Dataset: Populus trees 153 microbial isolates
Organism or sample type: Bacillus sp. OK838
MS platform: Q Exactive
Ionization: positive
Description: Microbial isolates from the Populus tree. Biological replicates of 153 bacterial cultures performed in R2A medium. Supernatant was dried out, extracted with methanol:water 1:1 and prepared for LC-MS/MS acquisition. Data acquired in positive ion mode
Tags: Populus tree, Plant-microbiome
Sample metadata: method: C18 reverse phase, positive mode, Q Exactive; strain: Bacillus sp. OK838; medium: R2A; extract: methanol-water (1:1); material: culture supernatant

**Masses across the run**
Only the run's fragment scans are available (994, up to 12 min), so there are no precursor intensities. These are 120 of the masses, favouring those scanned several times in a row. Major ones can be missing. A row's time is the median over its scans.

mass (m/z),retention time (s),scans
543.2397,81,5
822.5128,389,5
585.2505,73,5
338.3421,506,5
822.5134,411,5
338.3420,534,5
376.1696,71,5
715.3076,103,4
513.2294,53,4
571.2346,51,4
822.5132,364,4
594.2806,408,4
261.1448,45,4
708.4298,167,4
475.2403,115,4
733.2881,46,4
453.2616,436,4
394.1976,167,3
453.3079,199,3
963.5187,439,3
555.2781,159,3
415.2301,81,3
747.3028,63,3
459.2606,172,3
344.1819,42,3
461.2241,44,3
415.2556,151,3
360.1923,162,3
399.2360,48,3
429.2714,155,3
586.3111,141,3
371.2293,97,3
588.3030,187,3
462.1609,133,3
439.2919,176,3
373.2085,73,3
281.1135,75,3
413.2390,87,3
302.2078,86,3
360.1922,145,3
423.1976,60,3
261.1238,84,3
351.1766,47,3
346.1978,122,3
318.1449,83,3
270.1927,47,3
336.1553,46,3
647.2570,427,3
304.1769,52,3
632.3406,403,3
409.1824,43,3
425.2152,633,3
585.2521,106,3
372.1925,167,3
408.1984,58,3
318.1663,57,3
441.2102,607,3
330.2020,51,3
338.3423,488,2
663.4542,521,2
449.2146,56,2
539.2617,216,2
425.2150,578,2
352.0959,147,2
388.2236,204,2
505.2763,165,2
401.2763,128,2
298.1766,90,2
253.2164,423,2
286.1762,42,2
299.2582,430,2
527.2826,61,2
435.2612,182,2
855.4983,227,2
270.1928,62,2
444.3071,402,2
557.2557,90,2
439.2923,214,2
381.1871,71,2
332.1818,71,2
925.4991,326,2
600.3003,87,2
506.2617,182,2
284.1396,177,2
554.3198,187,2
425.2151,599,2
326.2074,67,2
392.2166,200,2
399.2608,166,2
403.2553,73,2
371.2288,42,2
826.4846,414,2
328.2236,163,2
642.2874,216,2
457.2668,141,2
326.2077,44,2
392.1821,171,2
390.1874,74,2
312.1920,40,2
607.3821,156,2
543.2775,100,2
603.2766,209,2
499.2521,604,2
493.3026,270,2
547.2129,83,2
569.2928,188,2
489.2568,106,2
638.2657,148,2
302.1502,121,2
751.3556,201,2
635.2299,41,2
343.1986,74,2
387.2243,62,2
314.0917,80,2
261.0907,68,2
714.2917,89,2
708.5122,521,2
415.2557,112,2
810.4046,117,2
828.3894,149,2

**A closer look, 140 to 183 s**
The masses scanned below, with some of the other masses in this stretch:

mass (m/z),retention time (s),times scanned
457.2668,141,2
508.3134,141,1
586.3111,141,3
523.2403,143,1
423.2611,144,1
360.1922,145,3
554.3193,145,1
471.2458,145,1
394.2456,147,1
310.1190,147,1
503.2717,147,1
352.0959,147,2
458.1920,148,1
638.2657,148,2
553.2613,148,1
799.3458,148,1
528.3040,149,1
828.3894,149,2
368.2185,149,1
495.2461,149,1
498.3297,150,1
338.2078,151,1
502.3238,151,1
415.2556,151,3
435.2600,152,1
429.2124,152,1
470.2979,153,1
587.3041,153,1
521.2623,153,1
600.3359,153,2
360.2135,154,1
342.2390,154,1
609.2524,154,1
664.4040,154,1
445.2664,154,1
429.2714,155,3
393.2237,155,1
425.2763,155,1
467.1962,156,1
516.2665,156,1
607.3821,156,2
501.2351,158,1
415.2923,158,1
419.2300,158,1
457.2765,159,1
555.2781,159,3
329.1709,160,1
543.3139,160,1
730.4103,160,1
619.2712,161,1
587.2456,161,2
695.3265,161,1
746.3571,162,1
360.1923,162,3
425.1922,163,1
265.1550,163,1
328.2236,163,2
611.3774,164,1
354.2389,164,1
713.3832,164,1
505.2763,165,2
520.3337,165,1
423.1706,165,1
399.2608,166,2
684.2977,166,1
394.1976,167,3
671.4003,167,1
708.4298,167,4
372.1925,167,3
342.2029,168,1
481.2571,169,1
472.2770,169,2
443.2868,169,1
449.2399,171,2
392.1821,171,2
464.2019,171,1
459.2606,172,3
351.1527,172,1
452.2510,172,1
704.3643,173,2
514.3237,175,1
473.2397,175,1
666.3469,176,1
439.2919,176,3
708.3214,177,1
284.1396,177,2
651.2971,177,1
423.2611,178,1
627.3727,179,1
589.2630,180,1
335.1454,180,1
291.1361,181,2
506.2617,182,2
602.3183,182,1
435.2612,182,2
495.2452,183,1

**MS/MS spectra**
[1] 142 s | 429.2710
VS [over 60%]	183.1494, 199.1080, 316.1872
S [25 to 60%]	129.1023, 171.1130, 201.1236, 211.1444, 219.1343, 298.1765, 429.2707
Ion C20H37N4O6+, likely [M+H]+ of C20H36N4O6; structure open. (p = 0.97).
Candidates for C20H36N4O6 [M+H]+, with the chance of each: CCC(C)C(N)C(=O)N1CCCC1C(=O)NC(C(=O)NC(C(=O)O)C(C)C)C(C)O (in silico): 0.08 | CC(C)CC(N)C(=O)N1CCCC1C(=O)NC(C(=O)NC(C(=O)O)C(C)C)C(C)O (in silico): 0.04 | none of these: 0.88
Peak assignments: 429.2707 precursor | 316.1872 C14H26N3O5+ | 298.1765 C14H24N3O4+ | 219.1343 C9H19N2O4+ | 211.1444 C11H19N2O2+ | 201.1236 C9H17N2O3+ | 199.1080 C9H15N2O3+ | 183.1494 C10H19N2O+ | 171.1130 C8H15N2O2+

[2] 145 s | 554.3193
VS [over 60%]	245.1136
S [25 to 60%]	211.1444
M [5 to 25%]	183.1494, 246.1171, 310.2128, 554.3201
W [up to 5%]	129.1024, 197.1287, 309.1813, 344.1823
Ion C26H44N5O8+, likely [M+H]+ of C26H43N5O8; structure open. (p = 0.97).
Candidates for C26H43N5O8 [M+H]+, with the chance of each: CC(C)CC(N)C(=O)N1CCCC1C(=O)NC(C(=O)N1CCCC1C(=O)NC(CCC(=O)O)C(=O)O)C(C)C (in silico): 0.09 | CCC(C)C(N)C(=O)N1CCCC1C(=O)NC(C(=O)N1CCCC1C(=O)NC(CCC(=O)O)C(=O)O)C(C)C (in silico): 0.03 | none of these: 0.88
Peak assignments: 554.3201 precursor | 344.1823 C15H26N3O6+ | 310.2128 C16H28N3O3+ | 309.1813 C16H25N2O4+ | 245.1136 C10H17N2O5+ | 211.1444 C11H19N2O2+ | 197.1287 C10H17N2O2+ | 183.1494 C10H19N2O+

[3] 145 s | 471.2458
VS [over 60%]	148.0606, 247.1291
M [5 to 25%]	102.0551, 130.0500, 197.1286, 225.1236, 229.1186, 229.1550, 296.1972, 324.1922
Ion C21H35N4O8+, likely [M+H]+ of C21H34N4O8; structure open. (p = 0.97). Class: Polypeptides.
Peak assignments: 324.1922 C16H26N3O4+ | 296.1972 C15H26N3O3+ | 247.1291 C10H19N2O5+ | 229.1550 C11H21N2O3+ | 229.1186 C10H17N2O4+ | 225.1236 C11H17N2O3+ | 197.1286 C10H17N2O2+ | 148.0606 C5H10NO4+ | 130.0500 C5H8NO3+ | 102.0551 C4H8NO2+

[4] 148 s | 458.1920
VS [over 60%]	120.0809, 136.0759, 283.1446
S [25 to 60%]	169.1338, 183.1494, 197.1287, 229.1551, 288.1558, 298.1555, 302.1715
Ion C23H28N3O7+, likely [M+H]+ of C23H27N3O7; structure open. (p = 0.96).
Candidates for C23H27N3O7 [M+H]+, with the chance of each: Phe-Tyr-Glu, NC(Cc1ccccc1)C(=O)NC(Cc1ccc(O)cc1)C(=O)NC(CCC(=O)O)C(=O)O: 0.44 | Tyr-Phe-Glu, NC(Cc1ccc(O)cc1)C(=O)NC(Cc1ccccc1)C(=O)NC(CCC(=O)O)C(=O)O: 0.05 | none of these: 0.51
Peak assignments: 298.1555 C17H20N3O2+ | 288.1558 C12H22N3O5+ | 283.1446 C17H19N2O2+ | 229.1551 C11H21N2O3+ | 197.1287 C10H17N2O2+ | 183.1494 C10H19N2O+ | 169.1338 C9H17N2O+ | 136.0759 C8H10NO+

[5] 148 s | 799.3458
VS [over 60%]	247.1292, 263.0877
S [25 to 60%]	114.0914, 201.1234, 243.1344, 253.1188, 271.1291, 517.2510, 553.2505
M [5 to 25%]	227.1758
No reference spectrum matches. No confident formula. Fragments with one fitting formula: 114.0914 C6H12NO+.

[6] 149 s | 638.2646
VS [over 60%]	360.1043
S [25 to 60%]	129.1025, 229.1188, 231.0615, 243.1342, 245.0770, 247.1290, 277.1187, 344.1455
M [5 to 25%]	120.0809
Ion C28H40N5O12+, likely [M+H]+ of C28H39N5O12; structure open. (p = 0.96). Class: Carboxylic acids and derivatives.
Peak assignments: 360.1043 C13H18N3O9+ | 344.1455 C14H22N3O7+ | 277.1187 C14H17N2O4+ | 247.1290 C10H19N2O5+ | 245.0770 C9H13N2O6+ | 243.1342 C11H19N2O4+ | 231.0615 C8H11N2O6+ | 229.1188 C10H17N2O4+

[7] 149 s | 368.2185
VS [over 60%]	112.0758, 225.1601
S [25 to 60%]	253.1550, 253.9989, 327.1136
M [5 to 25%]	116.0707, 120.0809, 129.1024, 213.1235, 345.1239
Ion C18H30N3O5+, likely [M+H]+ of C18H29N3O5; structure open. (p = 0.95).
Peak assignments: 253.1550 C13H21N2O3+ | 225.1601 C12H21N2O2+ | 213.1235 C10H17N2O3+ | 116.0707 C5H10NO2+ | 112.0758 C6H10NO+

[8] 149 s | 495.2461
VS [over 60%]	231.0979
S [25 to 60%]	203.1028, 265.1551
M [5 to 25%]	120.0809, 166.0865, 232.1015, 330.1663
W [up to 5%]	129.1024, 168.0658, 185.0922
Ion C23H35N4O8+, likely [M+H]+ of C23H34N4O8; structure open. (p = 1.00).
Candidates for C23H34N4O8 [M+H]+, with the chance of each: CC(C)C(NC(=O)C(CCC(=O)O)NC(=O)C(N)C(C)O)C(=O)NC(Cc1ccccc1)C(=O)O (in silico): 0.17 | none of these: 0.83
Peak assignments: 330.1663 C14H24N3O6+ | 265.1551 C14H21N2O3+ | 231.0979 C9H15N2O5+ | 203.1028 C8H15N2O4+ | 166.0865 C9H12NO2+

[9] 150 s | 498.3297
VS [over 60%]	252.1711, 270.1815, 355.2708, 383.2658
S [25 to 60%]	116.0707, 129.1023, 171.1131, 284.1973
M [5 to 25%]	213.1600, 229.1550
Ion C24H44N5O6+, likely [M+H]+ of C24H43N5O6; structure open. (p = 0.99).
Peak assignments: 383.2658 C19H35N4O4+ | 355.2708 C18H35N4O3+ | 284.1973 C14H26N3O3+ | 270.1815 C13H24N3O3+ | 252.1711 C13H22N3O2+ | 229.1550 C11H21N2O3+ | 213.1600 C11H21N2O2+ | 171.1131 C8H15N2O2+ | 116.0707 C5H10NO2+

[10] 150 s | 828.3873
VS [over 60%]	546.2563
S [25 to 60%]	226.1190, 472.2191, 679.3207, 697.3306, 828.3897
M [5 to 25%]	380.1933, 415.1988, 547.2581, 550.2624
Ion C38H54N9O12+, likely [M+H]+ of C38H53N9O12; structure open. (p = 0.78).
Peak assignments: 828.3897 precursor | 697.3306 C33H45N8O9+ | 226.1190 C10H16N3O3+

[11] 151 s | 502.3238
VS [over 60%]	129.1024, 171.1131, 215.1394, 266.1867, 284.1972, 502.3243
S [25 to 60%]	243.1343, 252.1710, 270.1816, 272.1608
Ion C23H44N5O7+, likely [M+H]+ of C23H43N5O7; structure open. (p = 0.99).
Peak assignments: 502.3243 precursor | 284.1972 C14H26N3O3+ | 272.1608 C12H22N3O4+ | 270.1816 C13H24N3O3+ | 266.1867 C14H24N3O2+ | 252.1710 C13H22N3O2+ | 243.1343 C11H19N2O4+ | 215.1394 C10H19N2O3+ | 171.1131 C8H15N2O2+

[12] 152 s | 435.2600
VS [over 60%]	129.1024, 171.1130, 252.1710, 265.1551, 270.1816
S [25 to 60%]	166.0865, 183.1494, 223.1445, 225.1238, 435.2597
Ion C22H35N4O5+, likely [M+H]+ of C22H34N4O5; structure open. (p = 1.00). Class: Polypeptides.
Peak assignments: 435.2597 precursor | 270.1816 C13H24N3O3+ | 265.1551 C14H21N2O3+ | 252.1710 C13H22N3O2+ | 225.1238 C11H17N2O3+ | 223.1445 C12H19N2O2+ | 183.1494 C10H19N2O+ | 171.1130 C8H15N2O2+ | 166.0865 C9H12NO2+

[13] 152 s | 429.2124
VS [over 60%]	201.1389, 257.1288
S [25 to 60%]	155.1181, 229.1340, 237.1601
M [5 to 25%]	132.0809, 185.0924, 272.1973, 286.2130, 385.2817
Ion C22H29N4O5+, likely [M+H]+ of C22H28N4O5; structure open. (p = 0.90). Class: Carboxylic acids and derivatives.
Peak assignments: 257.1288 C15H17N2O2+ | 237.1601 C13H21N2O2+ | 229.1340 C14H17N2O+ | 201.1389 C13H17N2+ | 185.0924 C8H13N2O3+ | 155.1181 C8H15N2O+ | 132.0809 C9H10N+

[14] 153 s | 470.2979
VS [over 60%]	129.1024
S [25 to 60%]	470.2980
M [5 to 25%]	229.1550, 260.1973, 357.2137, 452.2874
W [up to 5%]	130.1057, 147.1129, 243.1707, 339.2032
Ion formula C22H40N5O6+; adduct and structure open. (p = 0.91).
Peak assignments: 470.2980 precursor | 452.2874 C22H38N5O5+ loss of H2O | 357.2137 C16H29N4O5+ | 339.2032 C16H27N4O4+ | 260.1973 C12H26N3O3+ | 229.1550 C11H21N2O3+

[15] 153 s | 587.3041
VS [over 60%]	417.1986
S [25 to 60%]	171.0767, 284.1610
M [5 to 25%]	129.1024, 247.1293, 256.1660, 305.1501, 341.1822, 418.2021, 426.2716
Ion C25H43N6O10+, likely [M+H]+ of C25H42N6O10; structure open. (p = 0.99). Class: Carboxylic acids and derivatives.
Peak assignments: 417.1986 C17H29N4O8+ | 284.1610 C13H22N3O4+ | 256.1660 C12H22N3O3+ | 247.1293 C10H19N2O5+ | 171.0767 C7H11N2O3+

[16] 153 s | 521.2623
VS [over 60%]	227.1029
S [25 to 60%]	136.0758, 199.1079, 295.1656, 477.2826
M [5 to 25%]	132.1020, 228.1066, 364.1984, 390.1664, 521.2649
Ion C25H37N4O8+, likely [M+H]+ of C25H36N4O8; structure open. (p = 0.98). Class: Polypeptides.
Peak assignments: 521.2649 precursor | 390.1664 C19H24N3O6+ | 364.1984 C16H30NO8+ | 295.1656 C15H23N2O4+ | 227.1029 C10H15N2O4+ | 199.1079 C9H15N2O3+ | 136.0758 C8H10NO+ | 132.1020 C6H14NO2+

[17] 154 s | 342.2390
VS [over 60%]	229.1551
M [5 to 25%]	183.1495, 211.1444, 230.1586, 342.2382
Level 2: diprotin A | C17H31N3O4 | [M+H]+ | CCC(C)C(N)C(=O)N1CCCC1C(=O)NC(C(=O)O)C(C)CC Isomers are not excluded. Belongs to Organic acids and derivatives > Carboxylic acids and derivatives.
Peak assignments: 342.2382 precursor | 229.1551 C11H21N2O3+ | 211.1444 C11H19N2O2+ | 183.1495 C10H19N2O+

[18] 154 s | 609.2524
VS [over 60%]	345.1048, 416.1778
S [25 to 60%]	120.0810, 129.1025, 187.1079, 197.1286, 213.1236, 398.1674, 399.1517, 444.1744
Ion C29H38N4NaO9+, likely [M+Na]+ of C29H38N4O9; structure open. This ion alone may not settle the call. (p = 0.71).
Peak assignments: 444.1744 C20H27N3NaO7+ | 213.1236 C10H17N2O3+ | 197.1286 C10H17N2O2+ | 187.1079 C8H15N2O3+

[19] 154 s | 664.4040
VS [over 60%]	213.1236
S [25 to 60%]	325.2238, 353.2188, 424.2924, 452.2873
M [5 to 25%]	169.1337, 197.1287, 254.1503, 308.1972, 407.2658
Ion C32H54N7O8+, likely [M+H]+ of C32H53N7O8; structure open. (p = 0.97). Class: Polypeptides.
Peak assignments: 452.2873 C22H38N5O5+ | 353.2188 C17H29N4O4+ | 325.2238 C16H29N4O3+ | 308.1972 C16H26N3O3+ | 254.1503 C12H20N3O3+ | 213.1236 C10H17N2O3+ | 197.1287 C10H17N2O2+ | 169.1337 C9H17N2O+

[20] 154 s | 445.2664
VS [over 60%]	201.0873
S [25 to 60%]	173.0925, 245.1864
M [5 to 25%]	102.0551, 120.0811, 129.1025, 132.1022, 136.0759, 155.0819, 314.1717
Ion C20H37N4O7+, likely [M+H]+ of C20H36N4O7; structure open. (p = 0.98). Class: Polypeptides.
Peak assignments: 314.1717 C14H24N3O5+ | 245.1864 C12H25N2O3+ | 201.0873 C8H13N2O4+ | 173.0925 C7H13N2O3+ | 155.0819 C7H11N2O2+ | 136.0759 C8H10NO+ | 132.1022 C6H14NO2+ | 102.0551 C4H8NO2+

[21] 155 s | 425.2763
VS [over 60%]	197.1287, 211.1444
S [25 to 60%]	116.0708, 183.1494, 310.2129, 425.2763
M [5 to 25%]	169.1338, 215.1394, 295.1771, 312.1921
Ion C21H37N4O5+, likely [M+H]+ of C21H36N4O5; structure open. (p = 0.97).
Candidates for C21H36N4O5 [M+H]+, with the chance of each: CC(C)CC(N)C(=O)N1CCCC1C(=O)NC(C(=O)N1CCCC1C(=O)O)C(C)C (in silico): 0.14 | CCC(C)C(N)C(=O)N1CCCC1C(=O)NC(C(=O)N1CCCC1C(=O)O)C(C)C (in silico): 0.04 | none of these: 0.82
Peak assignments: 425.2763 precursor | 312.1921 C15H26N3O4+ | 310.2129 C16H28N3O3+ | 295.1771 C14H23N4O3+ | 215.1394 C10H19N2O3+ | 211.1444 C11H19N2O2+ | 197.1287 C10H17N2O2+ | 183.1494 C10H19N2O+ | 169.1338 C9H17N2O+ | 116.0708 C5H10NO2+

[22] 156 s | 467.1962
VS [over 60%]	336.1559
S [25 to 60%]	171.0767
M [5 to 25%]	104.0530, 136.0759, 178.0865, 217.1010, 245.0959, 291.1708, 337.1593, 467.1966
Ion C21H31N4O6S+, likely [M+H]+ of C21H30N4O6S; structure open. (p = 0.99). Class: Carboxylic acids and derivatives.
Candidates for C21H30N4O6S [M+H]+, with the chance of each: CSCCC(N)C(=O)N1CC(O)CC1C(=O)NCC(=O)NC(Cc1ccccc1)C(=O)O (in silico): 0.17 | none of these: 0.83
Peak assignments: 467.1966 precursor | 336.1559 C16H22N3O5+ | 291.1708 C16H23N2O3+ | 178.0865 C10H12NO2+ | 171.0767 C7H11N2O3+ | 136.0759 C8H10NO+ | 104.0530 C4H10NS+

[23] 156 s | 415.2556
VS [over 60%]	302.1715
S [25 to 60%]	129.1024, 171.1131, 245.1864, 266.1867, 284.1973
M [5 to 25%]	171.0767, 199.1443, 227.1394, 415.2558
Ion C19H35N4O6+, likely [M+H]+ of C19H34N4O6; structure open. (p = 0.99).
Peak assignments: 415.2558 precursor | 302.1715 C13H24N3O5+ | 284.1973 C14H26N3O3+ | 266.1867 C14H24N3O2+ | 245.1864 C12H25N2O3+ | 227.1394 C11H19N2O3+ | 199.1443 C10H19N2O2+ | 171.1131 C8H15N2O2+ | 171.0767 C7H11N2O3+

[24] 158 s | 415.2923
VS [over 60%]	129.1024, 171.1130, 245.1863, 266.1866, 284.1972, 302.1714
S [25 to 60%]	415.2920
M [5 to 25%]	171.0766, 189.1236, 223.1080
Ion C20H39N4O5+, likely [M+H]+ of C20H38N4O5; structure open. (p = 0.96).
Peak assignments: 415.2920 precursor | 302.1714 C13H24N3O5+ | 284.1972 C14H26N3O3+ | 266.1866 C14H24N3O2+ | 245.1863 C12H25N2O3+ | 223.1080 C11H15N2O3+ | 189.1236 C8H17N2O3+ | 171.1130 C8H15N2O2+ | 171.0766 C7H11N2O3+

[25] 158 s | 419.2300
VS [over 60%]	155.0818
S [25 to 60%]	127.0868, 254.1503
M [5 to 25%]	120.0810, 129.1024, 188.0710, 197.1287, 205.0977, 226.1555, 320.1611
Ion C21H31N4O5+, likely [M+H]+ of C21H30N4O5; structure open. (p = 0.90). Class: Polypeptides.
Peak assignments: 320.1611 C16H22N3O4+ loss of C5H9NO | 254.1503 C12H20N3O3+ | 226.1555 C11H20N3O2+ | 205.0977 C11H13N2O2+ | 197.1287 C10H17N2O2+ | 188.0710 C11H10NO2+ | 155.0818 C7H11N2O2+ | 127.0868 C6H11N2O+

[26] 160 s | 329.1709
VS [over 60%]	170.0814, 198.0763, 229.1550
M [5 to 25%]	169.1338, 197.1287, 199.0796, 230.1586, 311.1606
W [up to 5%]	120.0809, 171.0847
Ion C15H25N2O6+, likely [M+H]+ of C15H24N2O6; structure open. (p = 0.96).
Candidates for C15H24N2O6 [M+H]+, with the chance of each: CCC(C)C(NC(=O)C1CCCN1C(=O)CCC(=O)O)C(=O)O (in silico): 0.14 | CC(C)CC(NC(=O)C1CCCN1C(=O)CCC(=O)O)C(=O)O (in silico): 0.06 | none of these: 0.80
Peak assignments: 311.1606 C15H23N2O5+ loss of H2O | 229.1550 C11H21N2O3+ | 198.0763 C9H12NO4+ | 197.1287 C10H17N2O2+ | 170.0814 C8H12NO3+ | 169.1338 C9H17N2O+

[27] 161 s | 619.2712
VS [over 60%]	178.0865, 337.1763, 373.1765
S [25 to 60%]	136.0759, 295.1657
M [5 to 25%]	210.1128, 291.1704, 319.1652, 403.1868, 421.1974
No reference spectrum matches. No confident formula. Losses from the precursor: C12H20O10 to 295.1657. Fragments with one fitting formula: 136.0759 C8H10NO+.

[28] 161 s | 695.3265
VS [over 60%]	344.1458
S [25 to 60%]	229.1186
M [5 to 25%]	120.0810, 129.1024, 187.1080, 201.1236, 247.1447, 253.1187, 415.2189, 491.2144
Ion C31H47N6O12+, likely [M+H]+ of C31H46N6O12; structure open. (p = 0.98). Class: Polypeptides.
Peak assignments: 344.1458 C14H22N3O7+ | 253.1187 C12H17N2O4+ | 247.1447 C14H19N2O2+ | 229.1186 C10H17N2O4+ | 201.1236 C9H17N2O3+ | 187.1080 C8H15N2O3+

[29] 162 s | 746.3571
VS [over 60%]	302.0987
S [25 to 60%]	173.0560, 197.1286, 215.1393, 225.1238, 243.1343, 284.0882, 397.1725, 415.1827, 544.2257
Ion formula probably C31H52N7O14+. (p = 0.56).
Peak assignments: 544.2257 C22H34N5O11+ | 302.0987 C11H16N3O7+ | 243.1343 C11H19N2O4+ | 225.1238 C11H17N2O3+ | 215.1393 C10H19N2O3+ | 197.1286 C10H17N2O2+ | 173.0560 C6H9N2O4+

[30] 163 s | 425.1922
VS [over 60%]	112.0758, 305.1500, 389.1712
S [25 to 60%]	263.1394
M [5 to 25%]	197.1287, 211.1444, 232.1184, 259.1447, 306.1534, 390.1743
Ion C20H29N2O8+, likely [M+H]+ of C20H28N2O8; structure open. (p = 0.99). Class: Carboxylic acids and derivatives.
Peak assignments: 389.1712 C20H25N2O6+ loss of 2 H2O | 305.1500 C16H21N2O4+ | 263.1394 C14H19N2O3+ | 259.1447 C15H19N2O2+ | 232.1184 C10H18NO5+ | 211.1444 C11H19N2O2+ | 197.1287 C10H17N2O2+ | 112.0758 C6H10NO+

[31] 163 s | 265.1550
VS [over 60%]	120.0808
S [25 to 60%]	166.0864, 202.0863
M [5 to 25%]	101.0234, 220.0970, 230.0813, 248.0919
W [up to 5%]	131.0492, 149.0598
Ion C14H21N2O3+, likely [M+H]+ of C14H20N2O3; structure open. (p = 0.98). Class: Carboxylic acids and derivatives.
Candidates for C14H20N2O3 [M+H]+, with the chance of each: Valylphenylalanine, CC(C)C(N)C(=O)NC(Cc1ccccc1)C(=O)O: 0.14 | 2-(5-aminopentanoylamino)-3-phenylpropanoic acid, NCCCCC(=O)NC(Cc1ccccc1)C(=O)O: 0.04 | none of these: 0.82
Peak assignments: 220.0970 C12H14NO3+ loss of C2H7N | 202.0863 C12H12NO2+ | 166.0864 C9H12NO2+ loss of C5H9NO | 101.0234 C4H5O3+

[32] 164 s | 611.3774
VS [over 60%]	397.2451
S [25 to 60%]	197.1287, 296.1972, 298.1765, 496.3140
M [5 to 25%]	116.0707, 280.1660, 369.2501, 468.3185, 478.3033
Ion C29H51N6O8+, likely [M+H]+ of C29H50N6O8; structure open. (p = 0.94). Class: Polypeptides.
Candidates for C29H50N6O8 [M+H]+, with the chance of each: CC(C)C(NC(=O)C(NC(=O)C1CCCN1C(=O)C(N)C(C)O)C(C)C)C(=O)NC(C(=O)N1CCCC1C(=O)O)C(C)C (in silico): 0.19 | none of these: 0.81
Peak assignments: 496.3140 C24H42N5O6+ | 478.3033 C24H40N5O5+ | 468.3185 C23H42N5O5+ | 397.2451 C19H33N4O5+ | 298.1765 C14H24N3O4+ | 296.1972 C15H26N3O3+ | 280.1660 C14H22N3O3+ | 197.1287 C10H17N2O2+ | 116.0707 C5H10NO2+

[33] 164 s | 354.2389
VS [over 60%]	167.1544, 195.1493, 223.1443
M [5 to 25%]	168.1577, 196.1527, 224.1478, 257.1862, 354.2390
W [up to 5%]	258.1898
Ion C18H32N3O4+, likely [M+H]+ of C18H31N3O4; structure open. (p = 0.92). Class: Carboxylic acids and derivatives.
Peak assignments: 354.2390 precursor | 257.1862 C13H25N2O3+ loss of C5H7NO | 223.1443 C12H19N2O2+ | 195.1493 C11H19N2O+ | 167.1544 C10H19N2+

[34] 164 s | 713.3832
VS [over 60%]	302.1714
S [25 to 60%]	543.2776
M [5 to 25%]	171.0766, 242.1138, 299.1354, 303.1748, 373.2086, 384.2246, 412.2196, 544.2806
Ion formula C34H54N6NaO9+; adduct and structure open. This ion alone may not settle the call. (p = 0.93).
Peak assignments: 373.2086 C16H29N4O6+ | 302.1714 C13H24N3O5+ | 299.1354 C12H19N4O5+ | 242.1138 C10H16N3O4+ | 171.0766 C7H11N2O3+

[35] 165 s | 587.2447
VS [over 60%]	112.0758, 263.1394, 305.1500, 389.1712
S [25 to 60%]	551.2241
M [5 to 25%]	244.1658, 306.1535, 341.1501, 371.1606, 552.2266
Ion C26H39N2O13+, likely [M+H]+ of C26H38N2O13; structure open. (p = 0.92).
Peak assignments: 551.2241 C26H35N2O11+ loss of 2 H2O | 389.1712 C20H25N2O6+ | 305.1500 C16H21N2O4+ | 263.1394 C14H19N2O3+ | 112.0758 C6H10NO+

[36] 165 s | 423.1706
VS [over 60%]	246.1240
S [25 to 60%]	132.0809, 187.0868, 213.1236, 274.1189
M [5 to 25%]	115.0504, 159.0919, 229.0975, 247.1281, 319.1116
Ion C19H27N4O5S+, likely [M+H]+ of C19H26N4O5S; structure open. (p = 1.00).
Candidates for C19H26N4O5S [M+H]+, with the chance of each: CSCCC(NC(=O)C(Cc1c[nH]c2ccccc12)NC(=O)C(N)CO)C(=O)O: 0.42 | none of these: 0.58
Peak assignments: 319.1116 C16H19N2O3S+ | 274.1189 C14H16N3O3+ | 246.1240 C13H16N3O2+ | 213.1236 C10H17N2O3+ | 187.0868 C11H11N2O+ | 159.0919 C10H11N2+ | 132.0809 C9H10N+ | 115.0504 C4H7N2O2+

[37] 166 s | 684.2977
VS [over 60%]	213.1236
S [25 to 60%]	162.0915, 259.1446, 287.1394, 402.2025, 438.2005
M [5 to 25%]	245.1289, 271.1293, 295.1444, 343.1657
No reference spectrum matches. Ranked ion formulas (unconfirmed): C31H46N3O14+, score 0.24.

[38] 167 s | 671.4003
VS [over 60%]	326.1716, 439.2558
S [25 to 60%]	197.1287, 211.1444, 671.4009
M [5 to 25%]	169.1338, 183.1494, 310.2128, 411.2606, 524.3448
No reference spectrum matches. No confident formula. Fragments with one fitting formula: 169.1338 C9H17N2O+.

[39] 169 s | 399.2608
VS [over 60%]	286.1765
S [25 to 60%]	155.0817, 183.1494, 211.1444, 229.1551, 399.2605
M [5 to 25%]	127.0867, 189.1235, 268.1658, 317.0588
Ion C19H35N4O5+, likely [M+H]+ of C19H34N4O5; structure open. (p = 0.91). Class: Polypeptides.
Peak assignments: 399.2605 precursor | 286.1765 C13H24N3O4+ | 268.1658 C13H22N3O3+ | 229.1551 C11H21N2O3+ | 211.1444 C11H19N2O2+ | 189.1235 C8H17N2O3+ | 183.1494 C10H19N2O+ | 155.0817 C7H11N2O2+ | 127.0867 C6H11N2O+

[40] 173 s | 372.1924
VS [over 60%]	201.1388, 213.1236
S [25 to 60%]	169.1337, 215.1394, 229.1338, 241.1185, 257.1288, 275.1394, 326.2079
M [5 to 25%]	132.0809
Ion formula probably C20H26N3O4+. (p = 0.53).
Peak assignments: 275.1394 C15H19N2O3+ loss of C5H7NO | 257.1288 C15H17N2O2+ | 241.1185 C11H17N2O4+ | 229.1338 C14H17N2O+ | 215.1394 C10H19N2O3+ | 213.1236 C10H17N2O3+ | 201.1388 C13H17N2+ | 169.1337 C9H17N2O+ | 132.0809 C9H10N+

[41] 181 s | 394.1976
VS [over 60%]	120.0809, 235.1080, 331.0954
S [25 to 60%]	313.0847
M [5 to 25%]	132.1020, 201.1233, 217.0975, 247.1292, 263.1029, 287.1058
Ion formula C19H28N3O6+; adduct and structure open. (p = 1.00).
Peak assignments: 263.1029 C13H15N2O4+ | 247.1292 C10H19N2O5+ | 235.1080 C12H15N2O3+ | 217.0975 C12H13N2O2+ | 201.1233 C9H17N2O3+ | 132.1020 C6H14NO2+

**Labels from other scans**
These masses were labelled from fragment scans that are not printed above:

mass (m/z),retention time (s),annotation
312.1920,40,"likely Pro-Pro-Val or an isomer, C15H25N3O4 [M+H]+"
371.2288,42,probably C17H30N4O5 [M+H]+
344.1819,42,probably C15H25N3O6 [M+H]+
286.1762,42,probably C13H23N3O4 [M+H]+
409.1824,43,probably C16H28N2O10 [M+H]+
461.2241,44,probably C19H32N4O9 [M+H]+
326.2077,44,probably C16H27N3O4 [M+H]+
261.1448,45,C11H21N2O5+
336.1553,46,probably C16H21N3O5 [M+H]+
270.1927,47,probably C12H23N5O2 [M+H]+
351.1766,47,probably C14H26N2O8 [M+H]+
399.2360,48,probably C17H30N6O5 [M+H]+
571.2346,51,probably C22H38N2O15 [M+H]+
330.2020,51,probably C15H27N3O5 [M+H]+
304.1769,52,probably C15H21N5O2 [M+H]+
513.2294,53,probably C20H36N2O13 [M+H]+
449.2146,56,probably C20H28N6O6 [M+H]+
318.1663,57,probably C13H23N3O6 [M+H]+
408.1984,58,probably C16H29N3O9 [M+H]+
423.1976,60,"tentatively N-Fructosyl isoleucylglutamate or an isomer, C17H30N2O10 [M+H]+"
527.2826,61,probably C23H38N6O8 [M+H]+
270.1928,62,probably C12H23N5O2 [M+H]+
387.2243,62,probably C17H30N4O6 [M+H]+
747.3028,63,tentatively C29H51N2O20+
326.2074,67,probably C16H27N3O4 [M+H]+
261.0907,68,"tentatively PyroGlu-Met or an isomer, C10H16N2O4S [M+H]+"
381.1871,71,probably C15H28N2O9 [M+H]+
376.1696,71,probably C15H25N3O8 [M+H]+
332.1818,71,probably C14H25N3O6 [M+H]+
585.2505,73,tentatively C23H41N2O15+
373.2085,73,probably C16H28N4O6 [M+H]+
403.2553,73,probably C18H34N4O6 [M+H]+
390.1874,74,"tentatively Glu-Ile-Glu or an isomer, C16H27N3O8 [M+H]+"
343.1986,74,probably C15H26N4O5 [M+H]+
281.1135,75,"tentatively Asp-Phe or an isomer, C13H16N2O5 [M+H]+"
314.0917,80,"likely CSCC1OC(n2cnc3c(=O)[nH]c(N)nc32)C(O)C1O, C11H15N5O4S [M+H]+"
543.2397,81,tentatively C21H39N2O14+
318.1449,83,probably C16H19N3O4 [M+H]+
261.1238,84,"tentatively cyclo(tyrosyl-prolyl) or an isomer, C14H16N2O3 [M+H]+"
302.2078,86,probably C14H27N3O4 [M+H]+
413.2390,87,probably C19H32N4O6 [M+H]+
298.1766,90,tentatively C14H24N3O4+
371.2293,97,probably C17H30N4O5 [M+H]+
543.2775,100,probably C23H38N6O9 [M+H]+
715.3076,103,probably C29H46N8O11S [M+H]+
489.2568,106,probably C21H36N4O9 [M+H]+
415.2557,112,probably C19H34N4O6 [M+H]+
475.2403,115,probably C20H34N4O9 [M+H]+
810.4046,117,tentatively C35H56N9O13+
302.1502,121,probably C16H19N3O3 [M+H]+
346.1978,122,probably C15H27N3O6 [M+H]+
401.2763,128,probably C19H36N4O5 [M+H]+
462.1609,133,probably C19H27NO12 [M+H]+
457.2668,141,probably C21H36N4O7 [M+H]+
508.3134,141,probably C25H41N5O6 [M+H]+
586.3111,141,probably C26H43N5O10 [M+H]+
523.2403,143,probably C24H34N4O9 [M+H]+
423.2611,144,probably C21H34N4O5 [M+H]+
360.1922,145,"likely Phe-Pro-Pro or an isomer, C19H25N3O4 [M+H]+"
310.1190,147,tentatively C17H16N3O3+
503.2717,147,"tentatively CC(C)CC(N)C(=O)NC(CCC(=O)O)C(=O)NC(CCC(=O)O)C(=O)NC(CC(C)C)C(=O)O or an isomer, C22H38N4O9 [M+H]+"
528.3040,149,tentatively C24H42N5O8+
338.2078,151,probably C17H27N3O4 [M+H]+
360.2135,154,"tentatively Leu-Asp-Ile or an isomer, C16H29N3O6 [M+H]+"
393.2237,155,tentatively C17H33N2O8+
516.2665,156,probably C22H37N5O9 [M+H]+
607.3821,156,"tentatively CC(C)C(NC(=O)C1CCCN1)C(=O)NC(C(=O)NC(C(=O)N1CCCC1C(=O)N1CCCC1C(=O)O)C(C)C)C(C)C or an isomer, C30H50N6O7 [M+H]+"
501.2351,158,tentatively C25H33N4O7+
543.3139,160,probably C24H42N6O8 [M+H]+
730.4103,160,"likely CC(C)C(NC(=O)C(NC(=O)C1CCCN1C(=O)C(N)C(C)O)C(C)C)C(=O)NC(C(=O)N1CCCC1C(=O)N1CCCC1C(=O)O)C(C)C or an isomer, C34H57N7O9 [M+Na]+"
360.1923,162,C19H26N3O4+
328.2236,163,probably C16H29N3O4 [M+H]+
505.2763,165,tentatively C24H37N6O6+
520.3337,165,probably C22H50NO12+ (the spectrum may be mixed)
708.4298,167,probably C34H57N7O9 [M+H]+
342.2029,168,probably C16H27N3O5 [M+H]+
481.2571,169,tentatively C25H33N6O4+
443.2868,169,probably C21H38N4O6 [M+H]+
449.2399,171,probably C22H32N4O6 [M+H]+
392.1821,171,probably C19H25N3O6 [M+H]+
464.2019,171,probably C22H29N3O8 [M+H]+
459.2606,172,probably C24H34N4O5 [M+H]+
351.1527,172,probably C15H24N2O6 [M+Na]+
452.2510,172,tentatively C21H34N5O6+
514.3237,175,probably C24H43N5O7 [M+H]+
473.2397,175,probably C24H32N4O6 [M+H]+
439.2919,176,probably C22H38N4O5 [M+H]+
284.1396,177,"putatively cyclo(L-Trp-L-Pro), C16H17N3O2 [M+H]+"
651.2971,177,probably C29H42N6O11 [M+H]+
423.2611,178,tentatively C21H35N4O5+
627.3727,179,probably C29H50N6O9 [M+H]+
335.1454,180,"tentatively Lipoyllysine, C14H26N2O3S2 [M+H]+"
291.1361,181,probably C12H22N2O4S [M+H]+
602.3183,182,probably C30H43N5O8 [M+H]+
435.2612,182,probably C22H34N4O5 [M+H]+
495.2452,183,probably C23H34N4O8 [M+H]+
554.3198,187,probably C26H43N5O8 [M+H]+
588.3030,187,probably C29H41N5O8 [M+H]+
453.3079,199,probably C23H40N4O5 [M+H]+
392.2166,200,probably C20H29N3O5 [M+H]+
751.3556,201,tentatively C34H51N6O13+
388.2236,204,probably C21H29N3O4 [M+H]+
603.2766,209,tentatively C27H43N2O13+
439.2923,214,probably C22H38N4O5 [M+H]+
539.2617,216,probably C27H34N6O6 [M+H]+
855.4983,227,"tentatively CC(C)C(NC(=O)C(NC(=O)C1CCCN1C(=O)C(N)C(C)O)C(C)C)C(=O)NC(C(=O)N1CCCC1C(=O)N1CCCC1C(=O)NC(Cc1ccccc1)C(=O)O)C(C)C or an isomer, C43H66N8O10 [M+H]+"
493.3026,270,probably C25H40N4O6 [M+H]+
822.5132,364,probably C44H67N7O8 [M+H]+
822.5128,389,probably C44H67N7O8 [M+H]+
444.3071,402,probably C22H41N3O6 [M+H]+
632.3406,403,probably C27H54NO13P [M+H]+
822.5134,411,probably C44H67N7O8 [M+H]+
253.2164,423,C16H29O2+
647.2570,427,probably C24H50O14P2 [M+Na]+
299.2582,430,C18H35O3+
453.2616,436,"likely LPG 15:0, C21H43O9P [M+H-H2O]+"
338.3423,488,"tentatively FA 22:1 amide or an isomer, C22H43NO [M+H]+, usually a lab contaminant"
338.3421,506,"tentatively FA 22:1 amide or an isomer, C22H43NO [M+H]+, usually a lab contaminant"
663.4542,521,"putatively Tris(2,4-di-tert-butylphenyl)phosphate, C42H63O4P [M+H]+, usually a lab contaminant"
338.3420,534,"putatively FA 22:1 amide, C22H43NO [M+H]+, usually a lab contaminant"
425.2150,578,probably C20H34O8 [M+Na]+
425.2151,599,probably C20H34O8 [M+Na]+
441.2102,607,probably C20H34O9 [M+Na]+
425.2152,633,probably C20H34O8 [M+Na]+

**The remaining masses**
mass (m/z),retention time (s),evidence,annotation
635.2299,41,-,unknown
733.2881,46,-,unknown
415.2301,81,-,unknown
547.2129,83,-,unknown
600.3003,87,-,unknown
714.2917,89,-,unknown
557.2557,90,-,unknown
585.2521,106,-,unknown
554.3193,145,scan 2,probably C26H43N5O8 [M+H]+
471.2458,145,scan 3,probably C21H34N4O8 [M+H]+
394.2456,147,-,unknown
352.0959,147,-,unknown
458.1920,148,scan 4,probably C23H27N3O7 [M+H]+
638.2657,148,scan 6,probably C28H39N5O12 [M+H]+
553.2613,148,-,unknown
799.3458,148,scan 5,unknown
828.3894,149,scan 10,probably C38H53N9O12 [M+H]+
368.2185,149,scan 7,probably C18H29N3O5 [M+H]+
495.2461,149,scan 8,probably C23H34N4O8 [M+H]+
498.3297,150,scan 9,probably C24H43N5O6 [M+H]+
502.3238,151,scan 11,probably C23H43N5O7 [M+H]+
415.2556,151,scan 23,probably C19H34N4O6 [M+H]+
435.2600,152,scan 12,probably C22H34N4O5 [M+H]+
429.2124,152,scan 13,probably C22H28N4O5 [M+H]+
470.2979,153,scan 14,C22H40N5O6+
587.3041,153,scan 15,probably C25H42N6O10 [M+H]+
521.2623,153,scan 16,probably C25H36N4O8 [M+H]+
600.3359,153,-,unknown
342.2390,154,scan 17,"putatively diprotin A or an isomer, C17H31N3O4 [M+H]+"
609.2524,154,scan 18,probably C29H38N4O9 [M+Na]+
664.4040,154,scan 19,probably C32H53N7O8 [M+H]+
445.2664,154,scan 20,probably C20H36N4O7 [M+H]+
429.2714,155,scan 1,probably C20H36N4O6 [M+H]+
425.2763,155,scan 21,probably C21H36N4O5 [M+H]+
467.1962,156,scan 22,probably C21H30N4O6S [M+H]+
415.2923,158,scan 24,probably C20H38N4O5 [M+H]+
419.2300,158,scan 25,probably C21H30N4O5 [M+H]+
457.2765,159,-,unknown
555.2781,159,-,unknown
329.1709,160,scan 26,probably C15H24N2O6 [M+H]+
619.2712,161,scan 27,unknown
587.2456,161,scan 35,probably C26H38N2O13 [M+H]+
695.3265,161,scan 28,probably C31H46N6O12 [M+H]+
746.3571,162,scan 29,tentatively C31H52N7O14+
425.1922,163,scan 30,probably C20H28N2O8 [M+H]+
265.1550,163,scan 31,probably C14H20N2O3 [M+H]+
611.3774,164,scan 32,probably C29H50N6O8 [M+H]+
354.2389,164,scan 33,probably C18H31N3O4 [M+H]+
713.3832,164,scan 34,probably C34H54N6NaO9+
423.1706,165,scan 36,probably C19H26N4O5S [M+H]+
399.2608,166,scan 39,probably C19H34N4O5 [M+H]+
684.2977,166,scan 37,unknown
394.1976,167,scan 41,C19H28N3O6+
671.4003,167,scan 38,unknown
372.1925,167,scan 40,tentatively C20H26N3O4+
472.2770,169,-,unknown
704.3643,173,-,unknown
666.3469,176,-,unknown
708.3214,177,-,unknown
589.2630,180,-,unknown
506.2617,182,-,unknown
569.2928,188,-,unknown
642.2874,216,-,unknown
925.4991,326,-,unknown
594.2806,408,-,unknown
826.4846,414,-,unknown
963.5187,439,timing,probably [2M+Na]+ of the molecule that gives 453.2616 (likely LPG 15:0)
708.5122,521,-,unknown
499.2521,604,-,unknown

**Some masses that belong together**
- At 436 s, 2 masses probably come from one molecule, likely LPG 15:0 (C21H43O9P): 453.2616 [M+H-H2O]+ and 963.5187 [2M+Na]+.